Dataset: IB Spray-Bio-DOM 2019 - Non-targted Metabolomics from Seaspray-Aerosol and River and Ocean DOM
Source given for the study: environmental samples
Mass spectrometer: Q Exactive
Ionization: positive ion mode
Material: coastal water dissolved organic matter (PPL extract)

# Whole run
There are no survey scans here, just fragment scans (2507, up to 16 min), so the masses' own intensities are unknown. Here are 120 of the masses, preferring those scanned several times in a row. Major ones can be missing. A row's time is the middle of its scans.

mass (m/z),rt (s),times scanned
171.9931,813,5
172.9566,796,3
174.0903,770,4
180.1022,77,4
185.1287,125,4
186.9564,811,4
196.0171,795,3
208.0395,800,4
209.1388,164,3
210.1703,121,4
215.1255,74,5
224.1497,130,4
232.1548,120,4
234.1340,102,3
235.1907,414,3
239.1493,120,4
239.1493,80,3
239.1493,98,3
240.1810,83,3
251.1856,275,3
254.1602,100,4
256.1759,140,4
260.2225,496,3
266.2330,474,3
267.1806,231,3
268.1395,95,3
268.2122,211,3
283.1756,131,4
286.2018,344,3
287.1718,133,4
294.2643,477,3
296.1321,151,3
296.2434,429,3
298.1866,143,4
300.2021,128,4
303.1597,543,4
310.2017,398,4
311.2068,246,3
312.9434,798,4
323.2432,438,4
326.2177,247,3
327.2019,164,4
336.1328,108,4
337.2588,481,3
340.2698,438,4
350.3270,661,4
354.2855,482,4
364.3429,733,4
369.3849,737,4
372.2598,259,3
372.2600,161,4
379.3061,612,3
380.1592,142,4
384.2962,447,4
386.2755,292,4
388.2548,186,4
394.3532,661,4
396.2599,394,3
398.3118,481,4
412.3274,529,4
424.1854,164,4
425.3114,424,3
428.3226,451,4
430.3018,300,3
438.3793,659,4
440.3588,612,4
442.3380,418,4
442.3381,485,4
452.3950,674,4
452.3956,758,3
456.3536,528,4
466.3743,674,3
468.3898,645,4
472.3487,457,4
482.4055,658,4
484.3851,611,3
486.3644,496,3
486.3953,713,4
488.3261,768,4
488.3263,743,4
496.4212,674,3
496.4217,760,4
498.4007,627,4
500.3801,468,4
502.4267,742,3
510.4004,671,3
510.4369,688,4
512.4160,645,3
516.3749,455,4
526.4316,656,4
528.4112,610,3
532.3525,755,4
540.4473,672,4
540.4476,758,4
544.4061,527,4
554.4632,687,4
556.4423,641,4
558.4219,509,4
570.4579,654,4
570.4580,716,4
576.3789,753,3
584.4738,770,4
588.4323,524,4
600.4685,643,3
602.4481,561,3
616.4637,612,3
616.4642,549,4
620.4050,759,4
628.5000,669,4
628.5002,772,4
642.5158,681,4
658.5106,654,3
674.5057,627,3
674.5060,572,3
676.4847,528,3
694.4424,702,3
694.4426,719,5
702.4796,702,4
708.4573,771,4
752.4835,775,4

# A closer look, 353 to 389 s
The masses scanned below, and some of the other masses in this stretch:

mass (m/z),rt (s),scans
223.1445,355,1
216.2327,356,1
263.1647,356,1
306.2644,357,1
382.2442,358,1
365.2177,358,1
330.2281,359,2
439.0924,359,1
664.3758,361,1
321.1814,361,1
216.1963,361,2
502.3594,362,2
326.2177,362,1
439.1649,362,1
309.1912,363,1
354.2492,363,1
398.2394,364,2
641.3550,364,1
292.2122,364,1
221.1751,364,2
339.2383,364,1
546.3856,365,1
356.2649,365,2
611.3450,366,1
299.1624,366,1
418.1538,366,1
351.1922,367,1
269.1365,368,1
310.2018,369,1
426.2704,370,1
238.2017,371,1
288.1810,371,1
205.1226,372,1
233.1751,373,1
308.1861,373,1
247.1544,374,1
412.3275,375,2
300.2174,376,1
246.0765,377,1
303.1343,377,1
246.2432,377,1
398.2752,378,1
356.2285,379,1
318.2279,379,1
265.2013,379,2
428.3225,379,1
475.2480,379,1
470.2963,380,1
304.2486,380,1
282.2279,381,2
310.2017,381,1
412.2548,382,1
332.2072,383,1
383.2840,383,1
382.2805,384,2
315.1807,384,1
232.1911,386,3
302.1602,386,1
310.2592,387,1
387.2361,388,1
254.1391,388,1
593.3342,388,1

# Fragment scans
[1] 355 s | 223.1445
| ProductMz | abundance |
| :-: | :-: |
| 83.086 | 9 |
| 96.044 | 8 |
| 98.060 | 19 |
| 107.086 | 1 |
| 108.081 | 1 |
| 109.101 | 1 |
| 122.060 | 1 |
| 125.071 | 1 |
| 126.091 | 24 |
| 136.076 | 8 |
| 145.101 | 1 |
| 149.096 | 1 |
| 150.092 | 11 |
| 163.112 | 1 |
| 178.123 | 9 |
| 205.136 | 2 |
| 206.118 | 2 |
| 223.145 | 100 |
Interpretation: Ion formula C12H19N2O2+; adduct and structure open. Confidence 0.98.

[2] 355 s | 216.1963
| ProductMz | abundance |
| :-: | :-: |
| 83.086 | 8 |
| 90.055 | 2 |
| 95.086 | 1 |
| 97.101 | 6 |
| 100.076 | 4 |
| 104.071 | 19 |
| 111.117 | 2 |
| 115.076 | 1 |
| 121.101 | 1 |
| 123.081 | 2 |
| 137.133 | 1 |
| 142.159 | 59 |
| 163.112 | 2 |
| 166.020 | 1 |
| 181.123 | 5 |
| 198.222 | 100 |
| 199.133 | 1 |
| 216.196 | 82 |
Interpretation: Ion C12H26NO2+, likely [M+H]+ of C12H25NO2; structure open.

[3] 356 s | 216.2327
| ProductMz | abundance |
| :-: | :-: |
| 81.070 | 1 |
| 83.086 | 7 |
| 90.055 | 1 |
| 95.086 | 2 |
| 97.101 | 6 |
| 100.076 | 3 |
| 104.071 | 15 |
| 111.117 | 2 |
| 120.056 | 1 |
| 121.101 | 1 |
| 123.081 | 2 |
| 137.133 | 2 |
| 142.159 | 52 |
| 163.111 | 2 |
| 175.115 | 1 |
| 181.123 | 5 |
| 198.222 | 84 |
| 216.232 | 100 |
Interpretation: Ion C13H30NO+, likely [M+H]+ of C13H29NO; structure open. Confidence 0.94.

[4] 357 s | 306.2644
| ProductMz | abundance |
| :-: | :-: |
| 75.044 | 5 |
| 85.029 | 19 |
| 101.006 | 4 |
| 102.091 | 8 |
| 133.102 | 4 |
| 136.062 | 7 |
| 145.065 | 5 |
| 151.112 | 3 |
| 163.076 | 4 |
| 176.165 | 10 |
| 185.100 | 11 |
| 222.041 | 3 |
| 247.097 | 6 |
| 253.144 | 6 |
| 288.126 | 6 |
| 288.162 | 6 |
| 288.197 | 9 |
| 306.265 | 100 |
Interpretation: Tentative composition C16H36NO4+. This ion alone may not settle the call.

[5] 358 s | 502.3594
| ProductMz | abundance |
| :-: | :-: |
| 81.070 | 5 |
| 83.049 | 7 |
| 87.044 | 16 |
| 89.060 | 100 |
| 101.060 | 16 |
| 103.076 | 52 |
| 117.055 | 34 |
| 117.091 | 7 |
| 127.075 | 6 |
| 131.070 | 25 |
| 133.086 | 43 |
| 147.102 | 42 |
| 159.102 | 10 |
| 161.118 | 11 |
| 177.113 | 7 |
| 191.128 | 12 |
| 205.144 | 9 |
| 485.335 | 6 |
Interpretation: Ion C23H52NO10+, likely [M+NH4]+ of C23H48O10; structure open. Confidence 0.96.

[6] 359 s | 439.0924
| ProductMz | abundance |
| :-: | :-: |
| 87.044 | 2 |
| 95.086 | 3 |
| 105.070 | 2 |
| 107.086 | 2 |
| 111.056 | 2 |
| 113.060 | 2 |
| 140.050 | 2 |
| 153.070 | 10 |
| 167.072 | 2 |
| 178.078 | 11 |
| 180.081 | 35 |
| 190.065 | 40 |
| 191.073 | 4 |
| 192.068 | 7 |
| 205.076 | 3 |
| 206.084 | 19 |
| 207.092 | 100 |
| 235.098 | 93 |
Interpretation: Ranked ion formulas (unconfirmed): C17H19N4O8S+, score 0.70. If right, neutral C17H18N4O8S, [M+H]+. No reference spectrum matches.

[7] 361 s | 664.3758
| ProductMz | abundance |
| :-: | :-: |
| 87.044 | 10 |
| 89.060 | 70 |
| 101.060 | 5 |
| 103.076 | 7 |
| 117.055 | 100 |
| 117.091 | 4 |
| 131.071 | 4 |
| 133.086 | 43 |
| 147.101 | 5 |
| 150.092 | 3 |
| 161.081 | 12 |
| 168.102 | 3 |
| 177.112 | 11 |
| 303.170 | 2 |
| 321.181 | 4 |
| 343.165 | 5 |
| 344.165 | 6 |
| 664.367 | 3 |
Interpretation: Ion C28H58NO16+, likely [M+NH4]+ of C28H54O16; structure open. Confidence 0.98.
Chance of each structure for C28H54O16 [M+NH4]+: COC(=O)COCCOCCOCCOCCOCCOCCOCCOCCOCCOCCOCCOCC(=O)OC, p=46%; O=C(O)CCOCCOCCOCCOCCOCCOCCOCCOCCOCCOCCOCCOCCC(=O)O, p=20%; not listed, p=34%

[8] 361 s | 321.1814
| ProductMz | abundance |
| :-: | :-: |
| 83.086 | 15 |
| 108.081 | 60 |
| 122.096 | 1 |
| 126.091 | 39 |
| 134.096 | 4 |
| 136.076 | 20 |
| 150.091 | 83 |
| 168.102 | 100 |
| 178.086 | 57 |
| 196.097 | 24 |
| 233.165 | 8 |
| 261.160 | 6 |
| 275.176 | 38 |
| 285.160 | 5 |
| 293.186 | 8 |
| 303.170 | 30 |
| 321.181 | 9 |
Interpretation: Ion formula C17H25N2O4+; adduct and structure open. Confidence 1.00.

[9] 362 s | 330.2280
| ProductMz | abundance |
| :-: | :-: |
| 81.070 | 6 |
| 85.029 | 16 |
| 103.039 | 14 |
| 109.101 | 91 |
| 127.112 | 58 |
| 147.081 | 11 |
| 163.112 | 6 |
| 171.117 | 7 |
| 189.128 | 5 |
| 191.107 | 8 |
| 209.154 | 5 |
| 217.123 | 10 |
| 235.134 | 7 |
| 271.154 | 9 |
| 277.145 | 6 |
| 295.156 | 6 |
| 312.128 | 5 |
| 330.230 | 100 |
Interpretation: Fragments with one fitting formula: 127.112 C8H15O+, 109.101 C8H13+, 103.039 C4H7O3+, 85.029 C4H5O2+, 81.070 C6H9+. Ranked ion formulas (unconfirmed): C17H32NO5+, score 0.69. If right, neutral C17H31NO5, [M+H]+. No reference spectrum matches.

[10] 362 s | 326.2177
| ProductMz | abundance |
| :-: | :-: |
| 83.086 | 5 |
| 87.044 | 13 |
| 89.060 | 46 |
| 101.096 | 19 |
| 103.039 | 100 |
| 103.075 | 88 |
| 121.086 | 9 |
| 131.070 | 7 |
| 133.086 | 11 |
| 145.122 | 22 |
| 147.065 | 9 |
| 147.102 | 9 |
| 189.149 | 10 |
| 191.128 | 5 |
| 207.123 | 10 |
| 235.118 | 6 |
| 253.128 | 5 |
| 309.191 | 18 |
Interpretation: Ion C14H32NO7+, likely [M+NH4]+ of C14H28O7; structure open. Confidence 0.99.
Chance of each structure for C14H28O7 [M+NH4]+: 2-[2-[2-[2-(2-butoxyethoxy)ethoxy]ethoxy]ethoxy]acetic acid, CCCCOCCOCCOCCOCCOCC(=O)O, p=46%; not listed, p=54%

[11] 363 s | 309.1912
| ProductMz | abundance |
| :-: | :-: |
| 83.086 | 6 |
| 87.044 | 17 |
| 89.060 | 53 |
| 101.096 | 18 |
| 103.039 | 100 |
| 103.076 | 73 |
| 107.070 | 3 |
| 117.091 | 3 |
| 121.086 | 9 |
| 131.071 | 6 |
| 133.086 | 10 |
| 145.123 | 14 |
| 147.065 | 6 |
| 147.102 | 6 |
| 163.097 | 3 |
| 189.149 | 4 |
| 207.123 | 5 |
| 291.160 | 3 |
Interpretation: Elutes with scan 10, and the two masses fit one molecule, C14H28O7, as [M+NH4]+ there and [M+H]+ here. The ion is then C14H29O7+.

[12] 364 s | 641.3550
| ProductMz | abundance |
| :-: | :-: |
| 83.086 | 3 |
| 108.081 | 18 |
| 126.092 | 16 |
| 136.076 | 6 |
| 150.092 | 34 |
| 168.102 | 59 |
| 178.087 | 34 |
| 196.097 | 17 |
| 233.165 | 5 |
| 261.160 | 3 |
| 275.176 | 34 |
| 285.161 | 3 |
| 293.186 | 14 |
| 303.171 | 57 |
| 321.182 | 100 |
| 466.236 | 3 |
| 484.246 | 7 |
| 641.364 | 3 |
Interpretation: Ion formula C34H49N4O8+; adduct and structure open. This ion alone may not settle the call. Confidence 0.95.

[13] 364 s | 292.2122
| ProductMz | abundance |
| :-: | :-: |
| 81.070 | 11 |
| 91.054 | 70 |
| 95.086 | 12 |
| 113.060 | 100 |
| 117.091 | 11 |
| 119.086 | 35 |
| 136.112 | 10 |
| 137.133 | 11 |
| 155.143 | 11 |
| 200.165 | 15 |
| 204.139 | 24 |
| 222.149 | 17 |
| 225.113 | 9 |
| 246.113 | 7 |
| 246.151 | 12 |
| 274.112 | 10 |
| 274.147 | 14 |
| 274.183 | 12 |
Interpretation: Tentative composition C14H30NO5+. Confidence 0.52.

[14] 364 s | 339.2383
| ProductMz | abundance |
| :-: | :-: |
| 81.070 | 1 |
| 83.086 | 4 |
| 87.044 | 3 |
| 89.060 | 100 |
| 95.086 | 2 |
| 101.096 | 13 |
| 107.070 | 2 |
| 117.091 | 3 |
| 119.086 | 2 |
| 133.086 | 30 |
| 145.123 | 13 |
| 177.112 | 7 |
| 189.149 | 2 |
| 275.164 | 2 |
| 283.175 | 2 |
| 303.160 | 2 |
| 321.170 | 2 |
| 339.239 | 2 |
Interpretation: Ion formula C16H35O7+; adduct and structure open. Confidence 1.00.

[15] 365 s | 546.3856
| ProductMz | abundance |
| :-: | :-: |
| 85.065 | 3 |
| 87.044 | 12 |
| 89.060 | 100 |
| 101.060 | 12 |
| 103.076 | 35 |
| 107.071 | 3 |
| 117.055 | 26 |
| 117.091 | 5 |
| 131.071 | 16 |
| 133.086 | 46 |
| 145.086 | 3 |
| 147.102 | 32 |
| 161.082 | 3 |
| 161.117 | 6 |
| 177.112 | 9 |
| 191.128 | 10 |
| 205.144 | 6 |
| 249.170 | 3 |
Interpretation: Tentative composition C25H56NO11+. Confidence 0.61.
Chance of each structure for C25H52O11 [M+NH4]+: CCCCOCCOCCOCCOCCOCCOCCOCCOCCOCCOCCOC, p=24%; not listed, p=76%

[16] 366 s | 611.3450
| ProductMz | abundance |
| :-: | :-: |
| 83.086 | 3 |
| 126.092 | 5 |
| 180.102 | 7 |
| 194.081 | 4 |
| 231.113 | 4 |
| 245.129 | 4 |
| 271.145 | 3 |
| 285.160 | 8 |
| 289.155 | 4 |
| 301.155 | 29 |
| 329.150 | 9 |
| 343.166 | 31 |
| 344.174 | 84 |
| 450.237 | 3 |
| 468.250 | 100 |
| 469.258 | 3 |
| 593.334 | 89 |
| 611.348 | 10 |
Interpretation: Ion C33H47N4O7+, likely [M+H]+ of C33H46N4O7; structure open. Confidence 0.96.

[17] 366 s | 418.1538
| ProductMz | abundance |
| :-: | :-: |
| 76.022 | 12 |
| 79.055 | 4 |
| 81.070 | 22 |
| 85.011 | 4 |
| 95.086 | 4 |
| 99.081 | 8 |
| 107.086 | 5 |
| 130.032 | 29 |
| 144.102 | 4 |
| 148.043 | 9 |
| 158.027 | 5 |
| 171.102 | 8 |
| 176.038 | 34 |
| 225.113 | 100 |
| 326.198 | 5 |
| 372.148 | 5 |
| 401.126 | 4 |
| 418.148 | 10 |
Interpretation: Precursor ion composition C18H28NO8S+; no structure assigned.

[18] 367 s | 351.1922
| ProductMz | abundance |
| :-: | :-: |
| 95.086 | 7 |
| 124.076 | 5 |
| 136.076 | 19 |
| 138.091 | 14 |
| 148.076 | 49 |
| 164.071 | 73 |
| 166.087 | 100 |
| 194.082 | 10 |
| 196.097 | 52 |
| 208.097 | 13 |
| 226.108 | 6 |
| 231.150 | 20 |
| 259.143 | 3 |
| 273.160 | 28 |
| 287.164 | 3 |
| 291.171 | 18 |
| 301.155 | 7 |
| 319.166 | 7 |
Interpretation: Mass differences fit C2H4O2 to 291.171. Tentative composition C18H27N2O5+. Confidence 0.75.

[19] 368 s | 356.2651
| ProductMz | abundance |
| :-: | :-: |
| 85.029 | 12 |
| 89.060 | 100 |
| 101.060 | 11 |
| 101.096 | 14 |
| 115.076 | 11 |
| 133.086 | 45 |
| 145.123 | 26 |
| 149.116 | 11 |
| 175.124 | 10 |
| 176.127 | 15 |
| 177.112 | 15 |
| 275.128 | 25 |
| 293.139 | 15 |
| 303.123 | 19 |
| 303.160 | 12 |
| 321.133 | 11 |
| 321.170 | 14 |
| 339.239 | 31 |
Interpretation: Ion C16H38NO7+, likely [M+NH4]+ of C16H34O7; structure open. Confidence 0.95.
Chance of each structure for C16H34O7 [M+NH4]+: CCCCOCCOCCOCCOCCOCCOCCO, p=35%; CC(C)COCCOCCOCCOCCOCCOCCO, p=3%; not listed, p=62%

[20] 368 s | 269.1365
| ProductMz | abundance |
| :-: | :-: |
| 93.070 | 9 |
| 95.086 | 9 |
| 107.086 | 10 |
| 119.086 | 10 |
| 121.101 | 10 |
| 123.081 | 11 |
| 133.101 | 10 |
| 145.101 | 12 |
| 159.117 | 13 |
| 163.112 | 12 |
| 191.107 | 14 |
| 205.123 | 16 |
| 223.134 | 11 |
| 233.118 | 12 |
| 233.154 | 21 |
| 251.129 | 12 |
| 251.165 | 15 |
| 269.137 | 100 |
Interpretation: Ion C12H22NaO5+, likely [M+Na]+ of C12H22O5; structure open. This ion alone may not settle the call. Confidence 0.75.

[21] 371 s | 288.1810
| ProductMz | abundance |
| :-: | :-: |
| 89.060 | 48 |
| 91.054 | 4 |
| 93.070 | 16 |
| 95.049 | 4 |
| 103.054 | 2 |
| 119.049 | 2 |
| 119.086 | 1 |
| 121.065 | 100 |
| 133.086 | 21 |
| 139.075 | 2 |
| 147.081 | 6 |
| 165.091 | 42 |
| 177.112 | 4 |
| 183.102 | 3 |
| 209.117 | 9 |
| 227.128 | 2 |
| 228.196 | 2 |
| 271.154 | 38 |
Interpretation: Mass differences fit NH3 to 271.154. Likely 2-[2-[2-(2-phenoxyethoxy)ethoxy]ethoxy]ethanol, OCCOCCOCCOCCOc1ccccc1 (C14H22O5, [M+NH4]+). Confidence 0.75.
Chance of each structure for C14H22O5 [M+NH4]+: 2-[2-[2-(2-phenoxyethoxy)ethoxy]ethoxy]ethanol, OCCOCCOCCOCCOc1ccccc1, p=75%; not listed, p=25%

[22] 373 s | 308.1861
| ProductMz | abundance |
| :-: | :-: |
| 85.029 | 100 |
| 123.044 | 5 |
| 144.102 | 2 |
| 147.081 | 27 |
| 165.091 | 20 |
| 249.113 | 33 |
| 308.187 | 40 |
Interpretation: Ion formula C17H26NO4+; adduct and structure open. Confidence 1.00.

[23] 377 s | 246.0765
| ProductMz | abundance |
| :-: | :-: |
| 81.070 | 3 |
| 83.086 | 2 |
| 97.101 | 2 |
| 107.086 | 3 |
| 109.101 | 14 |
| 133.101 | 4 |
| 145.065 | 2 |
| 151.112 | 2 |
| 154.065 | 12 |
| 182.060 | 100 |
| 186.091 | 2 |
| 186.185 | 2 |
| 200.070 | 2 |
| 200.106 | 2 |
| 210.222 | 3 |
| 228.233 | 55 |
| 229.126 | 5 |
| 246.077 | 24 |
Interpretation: Mass differences fit CH2O2 + H2O to 182.060. Ion C13H12NO4+, likely [M+H]+ of C13H11NO4; structure open. Confidence 0.70.

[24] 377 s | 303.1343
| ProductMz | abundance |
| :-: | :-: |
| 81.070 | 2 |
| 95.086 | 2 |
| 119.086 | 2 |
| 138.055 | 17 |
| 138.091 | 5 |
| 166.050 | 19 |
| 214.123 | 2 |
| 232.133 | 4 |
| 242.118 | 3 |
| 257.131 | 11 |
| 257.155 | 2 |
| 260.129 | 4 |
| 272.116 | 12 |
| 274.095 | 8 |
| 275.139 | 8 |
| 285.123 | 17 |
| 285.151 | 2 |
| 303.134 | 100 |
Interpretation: Mass differences fit H2O to 285.123, CO to 275.139, HNCO to 260.129. Ion C16H19N2O4+, likely [M+H]+ of C16H18N2O4; structure open. Confidence 0.83.

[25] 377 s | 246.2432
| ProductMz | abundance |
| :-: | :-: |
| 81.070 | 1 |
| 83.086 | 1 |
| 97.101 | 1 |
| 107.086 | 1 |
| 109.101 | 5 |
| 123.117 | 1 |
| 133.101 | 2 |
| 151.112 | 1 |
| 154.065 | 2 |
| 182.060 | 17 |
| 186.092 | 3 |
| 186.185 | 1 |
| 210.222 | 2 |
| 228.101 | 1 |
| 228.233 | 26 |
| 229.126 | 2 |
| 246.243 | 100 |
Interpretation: Mass differences fit H2O to 228.233. Tentative composition C14H32NO2+. Confidence 0.61.

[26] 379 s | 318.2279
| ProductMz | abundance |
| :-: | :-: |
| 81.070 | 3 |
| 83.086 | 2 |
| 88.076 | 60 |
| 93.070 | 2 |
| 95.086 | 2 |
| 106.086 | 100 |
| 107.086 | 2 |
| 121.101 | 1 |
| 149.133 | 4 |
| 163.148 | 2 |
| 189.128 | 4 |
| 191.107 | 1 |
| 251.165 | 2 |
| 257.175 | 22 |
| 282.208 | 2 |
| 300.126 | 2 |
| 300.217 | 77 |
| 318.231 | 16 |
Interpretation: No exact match. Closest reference: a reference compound, O=C(CCCCCCCCCO)N(CCO)CCO ([M+H]+ 276.2169), shifted by +42.0106 (+C2H2O). 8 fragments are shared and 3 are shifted. Formula C16H31NO5, [M+H]+. The formula is firmer than the structure.

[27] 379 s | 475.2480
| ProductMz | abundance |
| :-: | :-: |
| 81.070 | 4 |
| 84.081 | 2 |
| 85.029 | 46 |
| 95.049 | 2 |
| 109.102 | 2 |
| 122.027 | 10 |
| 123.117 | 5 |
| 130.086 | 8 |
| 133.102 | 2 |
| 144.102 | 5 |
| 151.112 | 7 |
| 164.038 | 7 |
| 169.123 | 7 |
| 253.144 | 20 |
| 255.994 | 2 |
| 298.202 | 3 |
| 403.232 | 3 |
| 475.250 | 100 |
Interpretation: Ion C22H39N2O7S+, likely [M+H]+ of C22H38N2O7S; structure open. Confidence 0.78.
Chance of each structure for C22H38N2O7S [M+H]+: CCCCCC=CC(CC(=O)OC(CC(=O)[O-])C[N+](C)(C)C)SCC(NC(C)=O)C(=O)O (in silico), p=15%; not listed, p=85%

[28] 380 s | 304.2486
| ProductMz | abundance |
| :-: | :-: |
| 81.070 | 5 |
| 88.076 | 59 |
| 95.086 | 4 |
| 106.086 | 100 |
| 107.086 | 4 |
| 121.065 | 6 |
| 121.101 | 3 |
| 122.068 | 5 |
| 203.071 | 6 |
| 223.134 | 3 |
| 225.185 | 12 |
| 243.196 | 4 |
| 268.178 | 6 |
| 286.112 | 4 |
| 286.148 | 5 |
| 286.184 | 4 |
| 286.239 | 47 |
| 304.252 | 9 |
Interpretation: Ion C16H34NO4+, likely [M+H]+ of C16H33NO4; structure open. Confidence 0.97.
Chance of each structure for C16H33NO4 [M+H]+: O=C(CCCCCCCCCCCO)N(CCO)CCO (in silico), p=9%; O=C(CCCCCCCCCCCO)OCCNCCO (in silico), p=3%; not listed, p=88%

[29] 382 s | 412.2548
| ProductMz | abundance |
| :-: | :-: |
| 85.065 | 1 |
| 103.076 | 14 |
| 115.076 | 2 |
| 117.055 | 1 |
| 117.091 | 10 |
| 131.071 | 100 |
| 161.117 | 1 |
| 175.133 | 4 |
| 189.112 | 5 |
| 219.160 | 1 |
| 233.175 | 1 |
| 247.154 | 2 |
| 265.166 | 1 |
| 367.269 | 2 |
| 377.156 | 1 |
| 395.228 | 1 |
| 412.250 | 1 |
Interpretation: Ion C18H38NO9+, likely [M+NH4]+ of C18H34O9; structure open. Confidence 0.86.

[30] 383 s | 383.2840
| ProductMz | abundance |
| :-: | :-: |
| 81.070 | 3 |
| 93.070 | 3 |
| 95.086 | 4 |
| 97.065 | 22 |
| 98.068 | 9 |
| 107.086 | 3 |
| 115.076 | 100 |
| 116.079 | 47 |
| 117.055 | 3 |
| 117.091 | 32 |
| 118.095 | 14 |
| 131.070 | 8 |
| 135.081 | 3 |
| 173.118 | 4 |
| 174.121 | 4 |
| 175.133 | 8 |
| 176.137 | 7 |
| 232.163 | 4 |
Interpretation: Tentative composition C18H40NO7+. The selected precursor is its M+1 isotope peak. Confidence 0.61.

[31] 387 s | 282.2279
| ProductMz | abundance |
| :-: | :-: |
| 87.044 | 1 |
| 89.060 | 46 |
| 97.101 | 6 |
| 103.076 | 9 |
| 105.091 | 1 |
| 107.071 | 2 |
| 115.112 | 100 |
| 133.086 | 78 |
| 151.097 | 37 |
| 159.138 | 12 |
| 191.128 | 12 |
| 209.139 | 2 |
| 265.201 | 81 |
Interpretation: Ion C13H32NO5+, likely [M+NH4]+ of C13H28O5; structure open. Confidence 1.00.

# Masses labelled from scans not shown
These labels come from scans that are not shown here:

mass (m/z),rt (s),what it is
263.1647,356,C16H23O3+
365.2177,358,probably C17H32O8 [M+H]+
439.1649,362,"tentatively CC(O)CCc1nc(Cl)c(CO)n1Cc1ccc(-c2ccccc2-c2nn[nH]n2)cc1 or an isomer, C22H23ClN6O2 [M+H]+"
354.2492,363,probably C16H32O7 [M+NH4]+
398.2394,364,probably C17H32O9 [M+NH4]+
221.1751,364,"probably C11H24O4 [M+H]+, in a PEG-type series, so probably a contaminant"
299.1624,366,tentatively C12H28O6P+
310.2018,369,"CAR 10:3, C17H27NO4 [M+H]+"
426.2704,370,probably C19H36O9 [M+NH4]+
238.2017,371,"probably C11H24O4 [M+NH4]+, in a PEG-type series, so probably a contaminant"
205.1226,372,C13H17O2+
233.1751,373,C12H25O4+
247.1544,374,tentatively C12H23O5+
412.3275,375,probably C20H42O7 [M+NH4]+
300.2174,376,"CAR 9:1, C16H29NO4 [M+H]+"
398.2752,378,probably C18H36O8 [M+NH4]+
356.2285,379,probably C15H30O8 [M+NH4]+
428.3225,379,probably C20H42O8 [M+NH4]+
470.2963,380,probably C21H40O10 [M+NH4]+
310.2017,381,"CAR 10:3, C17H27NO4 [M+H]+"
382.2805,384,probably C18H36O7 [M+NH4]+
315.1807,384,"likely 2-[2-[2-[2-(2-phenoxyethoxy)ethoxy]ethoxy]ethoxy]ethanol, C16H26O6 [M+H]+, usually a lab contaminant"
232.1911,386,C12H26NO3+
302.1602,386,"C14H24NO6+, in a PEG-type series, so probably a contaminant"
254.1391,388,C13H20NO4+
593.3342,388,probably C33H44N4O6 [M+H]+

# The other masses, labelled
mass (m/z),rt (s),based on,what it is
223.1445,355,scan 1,C12H19N2O2+
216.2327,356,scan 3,probably C13H29NO [M+H]+
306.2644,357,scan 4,tentatively C16H36NO4+
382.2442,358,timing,probably [M+NH4]+ of the molecule that gives 365.2177 (C17H32O8)
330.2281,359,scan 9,unknown
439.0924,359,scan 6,unknown
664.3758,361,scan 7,probably C28H54O16 [M+NH4]+
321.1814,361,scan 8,C17H25N2O4+
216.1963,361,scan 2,probably C12H25NO2 [M+H]+
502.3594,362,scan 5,"probably C23H48O10 [M+NH4]+, in a PEG-type series, so probably a contaminant"
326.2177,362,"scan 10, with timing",probably [M+NH4]+ of the molecule that gives 309.1912 (C14H28O7)
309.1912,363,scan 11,probably C14H28O7 [M+H]+
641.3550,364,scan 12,probably C34H49N4O8+
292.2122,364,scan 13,tentatively C14H30NO5+
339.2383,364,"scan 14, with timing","probably [M+H]+ of the molecule that gives 356.2649 (C16H34O7), in a PEG-type series, so probably a contaminant"
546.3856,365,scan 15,"tentatively C25H56NO11+, in a PEG-type series, so probably a contaminant"
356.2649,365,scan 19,"probably C16H34O7 [M+NH4]+, in a PEG-type series, so probably a contaminant"
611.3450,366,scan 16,probably C33H46N4O7 [M+H]+
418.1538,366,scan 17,C18H28NO8S+
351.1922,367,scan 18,tentatively C18H27N2O5+
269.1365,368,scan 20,probably C12H22O5 [M+Na]+
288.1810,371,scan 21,"likely 2-[2-[2-(2-phenoxyethoxy)ethoxy]ethoxy]ethanol, C14H22O5 [M+NH4]+, usually a lab contaminant"
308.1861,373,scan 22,C17H26NO4+
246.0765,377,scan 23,probably C13H11NO4 [M+H]+
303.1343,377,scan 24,probably C16H18N2O4 [M+H]+
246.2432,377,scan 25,tentatively C14H32NO2+
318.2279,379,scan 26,probably C16H31NO5 [M+H]+
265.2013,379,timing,"probably [M+H]+ of the molecule that gives 282.2279 (C13H28O5), in a PEG-type series, so probably a contaminant"
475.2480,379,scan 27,probably C22H38N2O7S [M+H]+
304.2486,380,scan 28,probably C16H33NO4 [M+H]+
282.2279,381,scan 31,"probably C13H28O5 [M+NH4]+, in a PEG-type series, so probably a contaminant"
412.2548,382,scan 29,probably C18H34O9 [M+NH4]+
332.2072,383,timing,"probably [M+NH4]+ of the molecule that gives 315.1807 (C16H26O6), usually a lab contaminant"
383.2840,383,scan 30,perhaps an isotope peak of C18H40NO7+
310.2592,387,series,"probably a PEG-type polymer or detergent, in a series 44.026 Da apart in neutral mass"
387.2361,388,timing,probably [M+Na]+ of the molecule that gives 382.2805 (C18H36O7)

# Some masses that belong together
- At 358 s, 2 masses probably come from one molecule, C17H32O8: 365.2177 [M+H]+ and 382.2442 [M+NH4]+.
- At 363 s, 2 masses probably come from one molecule, C14H28O7: 309.1912 [M+H]+ and 326.2177 [M+NH4]+.
- At 365 s, 2 masses probably come from one molecule, C16H34O7, in a PEG-type series, so probably a contaminant: 356.2649 [M+NH4]+ and 339.2383 [M+H]+.
- At 381 s, 2 masses probably come from one molecule, C13H28O5, in a PEG-type series, so probably a contaminant: 282.2279 [M+NH4]+ and 265.2013 [M+H]+.
- At 384 s, 2 masses probably come from one molecule, C18H36O7: 382.2805 [M+NH4]+ and 387.2361 [M+Na]+.
- At 384 s, 2 masses probably come from one molecule, likely 2-[2-[2-[2-(2-phenoxyethoxy)ethoxy]ethoxy]ethoxy]ethanol (C16H26O6), usually a lab contaminant: 315.1807 [M+H]+ and 332.2072 [M+NH4]+.